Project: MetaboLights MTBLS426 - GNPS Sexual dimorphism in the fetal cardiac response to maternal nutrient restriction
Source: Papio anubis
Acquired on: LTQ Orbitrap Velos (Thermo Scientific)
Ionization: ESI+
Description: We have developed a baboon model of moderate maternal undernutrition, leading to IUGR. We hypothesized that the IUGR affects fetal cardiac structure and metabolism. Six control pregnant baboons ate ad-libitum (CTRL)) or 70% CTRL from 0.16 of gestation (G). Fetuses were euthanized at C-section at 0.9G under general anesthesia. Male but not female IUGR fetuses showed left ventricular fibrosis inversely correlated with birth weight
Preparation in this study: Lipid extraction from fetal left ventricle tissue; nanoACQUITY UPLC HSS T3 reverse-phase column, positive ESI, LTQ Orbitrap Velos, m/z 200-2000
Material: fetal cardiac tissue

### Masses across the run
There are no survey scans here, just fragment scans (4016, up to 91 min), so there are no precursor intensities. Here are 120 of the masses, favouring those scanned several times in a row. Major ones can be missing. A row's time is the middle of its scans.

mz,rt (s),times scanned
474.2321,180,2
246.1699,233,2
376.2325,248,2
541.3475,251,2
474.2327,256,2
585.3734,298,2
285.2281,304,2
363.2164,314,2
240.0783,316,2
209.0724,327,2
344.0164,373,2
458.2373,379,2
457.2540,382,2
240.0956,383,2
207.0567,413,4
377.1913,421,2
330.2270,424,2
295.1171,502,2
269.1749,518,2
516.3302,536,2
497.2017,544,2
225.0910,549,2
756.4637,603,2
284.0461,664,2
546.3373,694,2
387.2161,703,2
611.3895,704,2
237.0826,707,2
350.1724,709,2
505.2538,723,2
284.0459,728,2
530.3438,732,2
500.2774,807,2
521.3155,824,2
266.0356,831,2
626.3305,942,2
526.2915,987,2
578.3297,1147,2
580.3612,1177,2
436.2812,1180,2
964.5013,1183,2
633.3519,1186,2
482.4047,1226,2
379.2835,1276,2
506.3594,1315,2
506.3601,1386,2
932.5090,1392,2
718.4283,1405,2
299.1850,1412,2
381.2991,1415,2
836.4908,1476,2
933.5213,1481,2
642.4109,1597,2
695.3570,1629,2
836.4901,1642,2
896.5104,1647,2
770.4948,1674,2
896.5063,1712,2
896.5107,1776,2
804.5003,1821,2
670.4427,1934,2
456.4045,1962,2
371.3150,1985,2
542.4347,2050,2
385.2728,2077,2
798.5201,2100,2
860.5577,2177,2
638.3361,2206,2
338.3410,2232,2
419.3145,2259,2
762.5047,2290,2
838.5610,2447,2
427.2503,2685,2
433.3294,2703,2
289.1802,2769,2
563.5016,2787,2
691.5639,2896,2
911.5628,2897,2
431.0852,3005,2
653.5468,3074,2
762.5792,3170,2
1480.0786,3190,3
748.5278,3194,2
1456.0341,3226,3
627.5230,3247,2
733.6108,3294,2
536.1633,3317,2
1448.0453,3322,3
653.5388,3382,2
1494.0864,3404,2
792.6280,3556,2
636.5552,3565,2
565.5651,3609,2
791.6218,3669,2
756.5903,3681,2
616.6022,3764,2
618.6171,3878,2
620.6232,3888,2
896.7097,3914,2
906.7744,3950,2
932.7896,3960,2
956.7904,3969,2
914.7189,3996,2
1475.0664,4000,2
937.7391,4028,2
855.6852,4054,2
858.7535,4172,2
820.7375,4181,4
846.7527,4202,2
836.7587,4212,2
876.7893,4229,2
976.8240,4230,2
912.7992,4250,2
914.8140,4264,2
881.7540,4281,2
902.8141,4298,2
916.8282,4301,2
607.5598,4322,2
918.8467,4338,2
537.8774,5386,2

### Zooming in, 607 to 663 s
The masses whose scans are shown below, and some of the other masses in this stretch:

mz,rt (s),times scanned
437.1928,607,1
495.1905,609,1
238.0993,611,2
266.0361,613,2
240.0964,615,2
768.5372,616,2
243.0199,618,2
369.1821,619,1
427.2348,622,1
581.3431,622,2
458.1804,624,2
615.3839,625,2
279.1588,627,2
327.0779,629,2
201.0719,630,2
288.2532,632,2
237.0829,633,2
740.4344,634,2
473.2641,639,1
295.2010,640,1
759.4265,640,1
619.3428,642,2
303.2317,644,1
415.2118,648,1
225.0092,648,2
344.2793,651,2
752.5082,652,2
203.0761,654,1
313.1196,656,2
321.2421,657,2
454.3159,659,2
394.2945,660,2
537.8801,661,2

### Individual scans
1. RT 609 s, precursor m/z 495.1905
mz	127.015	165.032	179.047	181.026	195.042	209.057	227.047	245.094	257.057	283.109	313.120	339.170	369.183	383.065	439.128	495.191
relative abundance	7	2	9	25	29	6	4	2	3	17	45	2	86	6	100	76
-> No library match. Tentative formulas, best first: C21H37O9P2+, score 0.30. Losses from the precursor: C4H8 to 439.128.

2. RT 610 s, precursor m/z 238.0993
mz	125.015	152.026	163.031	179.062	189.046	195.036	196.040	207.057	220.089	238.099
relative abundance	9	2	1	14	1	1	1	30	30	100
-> Ketamine, C13H16ClNO, [M+H]+, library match (level 2). SMILES CNC1(c2ccccc2Cl)CCCCC1=O. (Benzene and substituted derivatives).
Peaks:
238.099: precursor
220.089: C13H15ClN+
207.057: C12H12ClO+
189.046: C12H10Cl+
179.062: C11H12Cl+
163.031: C10H8Cl+
152.026: C8H7ClN+
125.015: C7H6Cl+ chlorobenzyl

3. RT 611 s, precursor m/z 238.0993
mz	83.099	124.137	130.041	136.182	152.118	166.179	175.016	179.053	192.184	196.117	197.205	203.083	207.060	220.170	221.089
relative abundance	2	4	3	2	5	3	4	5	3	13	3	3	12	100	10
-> Ion formula C13H17ClNO+; adduct and structure open. This scan alone may not settle the call. Some main peaks are unassigned, so the spectrum may be mixed.

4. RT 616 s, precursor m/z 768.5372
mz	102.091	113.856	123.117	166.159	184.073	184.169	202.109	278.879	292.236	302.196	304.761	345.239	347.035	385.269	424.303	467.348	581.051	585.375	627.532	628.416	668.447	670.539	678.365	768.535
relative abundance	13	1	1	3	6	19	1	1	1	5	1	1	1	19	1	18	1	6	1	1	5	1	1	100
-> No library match. No formula scored well. Small ions: 166.159 C11H20N+, 123.117 C9H15+.

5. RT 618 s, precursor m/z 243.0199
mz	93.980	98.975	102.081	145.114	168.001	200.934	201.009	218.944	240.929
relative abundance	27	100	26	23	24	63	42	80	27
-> Reads as inorganic or metal-containing ion.

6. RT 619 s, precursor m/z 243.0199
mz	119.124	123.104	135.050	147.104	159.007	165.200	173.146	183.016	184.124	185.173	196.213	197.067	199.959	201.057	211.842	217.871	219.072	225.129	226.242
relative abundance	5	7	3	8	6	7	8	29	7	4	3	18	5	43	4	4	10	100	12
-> Reads as inorganic or metal-containing ion. This scan alone may not settle the call.

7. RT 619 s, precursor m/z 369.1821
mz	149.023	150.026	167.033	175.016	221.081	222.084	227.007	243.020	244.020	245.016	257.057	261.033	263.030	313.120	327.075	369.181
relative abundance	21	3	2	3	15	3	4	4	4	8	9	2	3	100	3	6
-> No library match. Tentative formulas, best first: C19H30O5P+, score 0.43. Losses from the precursor: C4H8 to 313.120.

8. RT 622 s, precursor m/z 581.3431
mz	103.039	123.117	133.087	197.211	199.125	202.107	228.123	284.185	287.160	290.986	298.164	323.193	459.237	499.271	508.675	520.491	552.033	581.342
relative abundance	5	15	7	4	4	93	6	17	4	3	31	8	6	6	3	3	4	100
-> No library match. No formula scored well. Small ions: 133.087 C6H13O3+, 123.117 C9H15+, 103.039 C4H7O3+.

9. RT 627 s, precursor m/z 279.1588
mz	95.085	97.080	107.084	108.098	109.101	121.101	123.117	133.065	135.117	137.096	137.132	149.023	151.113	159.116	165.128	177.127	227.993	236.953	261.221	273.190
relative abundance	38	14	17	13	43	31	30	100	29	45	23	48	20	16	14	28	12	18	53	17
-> Ion C16H23O4+, likely [M+H]+ of C16H22O4; structure open.
Peaks:
177.127: C12H17O+
159.116: C12H15+
149.023: C8H5O3+
137.132: C10H17+
137.096: C9H13O+
135.117: C10H15+
133.065: C9H9O+
123.117: C9H15+
121.101: C9H13+
109.101: C8H13+
107.084: C8H11+
95.085: C7H11+

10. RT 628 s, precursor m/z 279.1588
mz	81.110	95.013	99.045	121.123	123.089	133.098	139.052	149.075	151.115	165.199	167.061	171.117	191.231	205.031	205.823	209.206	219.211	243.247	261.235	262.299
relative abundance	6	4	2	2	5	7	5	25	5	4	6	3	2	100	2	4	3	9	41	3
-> Ion formula C16H23O4+; adduct and structure open. This scan alone may not settle the call. Some main peaks are unassigned, so the spectrum may be mixed.

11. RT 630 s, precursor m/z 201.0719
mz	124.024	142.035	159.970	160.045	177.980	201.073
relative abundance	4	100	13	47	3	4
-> Likely magnesium adduct ion: MgC6H13N2O4+.

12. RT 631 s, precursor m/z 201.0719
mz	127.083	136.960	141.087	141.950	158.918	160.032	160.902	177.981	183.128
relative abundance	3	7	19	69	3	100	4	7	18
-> Likely magnesium adduct ion: MgC6H13N2O4+. This scan alone may not settle the call.

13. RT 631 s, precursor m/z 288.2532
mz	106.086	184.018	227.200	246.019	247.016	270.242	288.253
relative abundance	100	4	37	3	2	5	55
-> Likely Lauryl diethanolamide, CCCCCCCCCCCC(=O)N(CCO)CCO or a close isomer (C16H33NO3, [M+H]+). Class: Fatty Acyls.
Peaks:
288.253: precursor
270.242: C16H32NO2+
227.200: C14H27O2+
106.086: C4H12NO2+
Possible structures for C16H33NO3 [M+H]+ (probability):
Lauryl diethanolamide, CCCCCCCCCCCC(=O)N(CCO)CCO: 45%
something else: 55%

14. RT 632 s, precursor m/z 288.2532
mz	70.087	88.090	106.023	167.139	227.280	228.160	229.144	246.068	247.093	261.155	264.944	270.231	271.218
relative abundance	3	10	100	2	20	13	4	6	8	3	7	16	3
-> Best ion formula, uncertain: C16H34NO3+. This scan alone may not settle the call. Some main peaks are unassigned, so the spectrum may be mixed.

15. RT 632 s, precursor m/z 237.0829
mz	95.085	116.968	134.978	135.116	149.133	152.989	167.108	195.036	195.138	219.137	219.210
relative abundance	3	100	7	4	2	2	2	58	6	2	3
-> Reads as inorganic or metal-containing ion.

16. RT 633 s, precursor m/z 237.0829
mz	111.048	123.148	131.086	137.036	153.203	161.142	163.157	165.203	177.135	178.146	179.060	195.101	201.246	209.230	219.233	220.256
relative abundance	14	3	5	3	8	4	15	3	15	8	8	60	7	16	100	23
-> Reads as inorganic or metal-containing ion. This scan alone may not settle the call.

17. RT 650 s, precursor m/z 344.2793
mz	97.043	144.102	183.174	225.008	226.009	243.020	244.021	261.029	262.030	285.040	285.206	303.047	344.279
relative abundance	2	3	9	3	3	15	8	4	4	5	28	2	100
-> Ion formula C19H38NO4+; adduct and structure open.

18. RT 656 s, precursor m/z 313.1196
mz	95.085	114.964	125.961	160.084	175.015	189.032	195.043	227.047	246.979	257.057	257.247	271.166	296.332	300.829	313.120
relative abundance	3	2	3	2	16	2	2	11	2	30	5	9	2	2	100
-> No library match. Tentative formulas, best first: C15H22O5P+, score 0.30. Losses from the precursor: C4H8 to 257.057. Small ions: 95.085 C7H11+.

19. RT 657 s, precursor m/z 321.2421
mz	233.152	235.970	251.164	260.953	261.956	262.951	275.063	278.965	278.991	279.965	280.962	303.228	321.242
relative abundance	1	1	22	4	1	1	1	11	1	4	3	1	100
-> Ion formula C20H33O3+; adduct and structure open.
Peaks:
321.242: precursor
251.164: C15H23O3+
Possible structures for C20H32O3 [M+H]+ (probability):
4-[2,4-bis(2-methylbutan-2-yl)phenoxy]butanoic acid, CCC(C)(C)c1ccc(OCCCC(=O)O)c(C(C)(C)CC)c1: 10%
2,2-dimethylpropyl 3,5-ditert-butyl-4-hydroxybenzoate, CC(C)(C)COC(=O)c1cc(C(C)(C)C)c(O)c(C(C)(C)C)c1: 4%
something else: 86%

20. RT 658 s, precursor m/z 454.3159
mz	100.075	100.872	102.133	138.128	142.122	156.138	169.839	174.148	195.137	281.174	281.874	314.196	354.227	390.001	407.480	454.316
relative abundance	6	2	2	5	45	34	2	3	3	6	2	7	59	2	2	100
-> Ion C25H44NO6+, likely [M+H]+ of C25H43NO6; structure open.
Peaks:
454.316: precursor
354.227: C19H32NO5+
314.196: C16H28NO5+
281.174: C16H25O4+
195.137: C12H19O2+
174.148: C9H20NO2+
156.138: C9H18NO+
142.122: C8H16NO+
138.128: C9H16N+
100.075: C5H10NO+

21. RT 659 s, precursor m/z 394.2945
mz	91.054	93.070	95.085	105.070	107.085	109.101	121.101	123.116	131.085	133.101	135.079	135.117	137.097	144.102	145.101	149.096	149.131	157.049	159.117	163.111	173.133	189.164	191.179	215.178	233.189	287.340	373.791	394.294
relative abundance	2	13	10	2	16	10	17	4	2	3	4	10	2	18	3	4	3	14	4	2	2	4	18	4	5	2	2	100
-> Ion formula C23H40NO4+; adduct and structure open. Class: Fatty Acyls.
Peaks:
394.294: precursor
233.189: C16H25O+
215.178: C16H23+
191.179: C14H23+
189.164: C14H21+
173.133: C13H17+
163.111: C11H15O+
159.117: C12H15+
157.049: C7H9O4+
149.096: C10H13O+
145.101: C11H13+
144.102: C7H14NO2+
137.097: C9H13O+
135.117: C10H15+
133.101: C10H13+
131.085: C10H11+
123.116: C9H15+
121.101: C9H13+
109.101: C8H13+
107.085: C8H11+
105.070: C8H9+
95.085: C7H11+
93.070: C7H9+
91.054: C7H7+

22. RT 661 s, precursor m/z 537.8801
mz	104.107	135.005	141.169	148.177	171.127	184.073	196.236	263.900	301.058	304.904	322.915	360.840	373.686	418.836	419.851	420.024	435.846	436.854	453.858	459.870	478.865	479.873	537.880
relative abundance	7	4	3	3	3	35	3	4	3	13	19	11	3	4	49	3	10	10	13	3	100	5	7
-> Reads as inorganic or metal-containing ion.

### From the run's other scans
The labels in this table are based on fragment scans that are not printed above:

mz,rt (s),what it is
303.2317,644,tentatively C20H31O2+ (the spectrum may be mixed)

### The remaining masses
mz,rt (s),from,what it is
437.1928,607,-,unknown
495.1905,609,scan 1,unknown
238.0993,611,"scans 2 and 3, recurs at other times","putatively Ketamine, C13H16ClNO [M+H]+ (perhaps background, or a peak's tail)"
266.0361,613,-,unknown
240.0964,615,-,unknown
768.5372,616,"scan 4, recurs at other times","unknown (perhaps background, or a peak's tail)"
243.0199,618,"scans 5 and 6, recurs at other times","probably an inorganic or metal-containing ion (perhaps background, or a peak's tail)"
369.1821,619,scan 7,unknown
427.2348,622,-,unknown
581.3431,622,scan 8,unknown
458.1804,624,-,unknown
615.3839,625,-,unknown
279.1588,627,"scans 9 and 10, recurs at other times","probably C16H22O4 [M+H]+ (perhaps background, or a peak's tail)"
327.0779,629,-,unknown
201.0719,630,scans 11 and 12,probably a magnesium adduct ion
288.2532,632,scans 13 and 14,"likely Lauryl diethanolamide or an isomer, C16H33NO3 [M+H]+, usually a lab contaminant"
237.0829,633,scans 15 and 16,probably an inorganic or metal-containing ion
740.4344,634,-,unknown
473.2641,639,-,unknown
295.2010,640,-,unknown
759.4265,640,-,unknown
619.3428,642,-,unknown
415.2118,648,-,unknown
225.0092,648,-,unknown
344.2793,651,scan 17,probably C19H38NO4+
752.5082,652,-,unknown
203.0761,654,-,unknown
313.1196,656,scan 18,unknown
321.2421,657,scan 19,C20H33O3+
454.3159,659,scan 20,probably C25H43NO6 [M+H]+
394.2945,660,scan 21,C23H40NO4+
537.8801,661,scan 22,probably an inorganic or metal-containing ion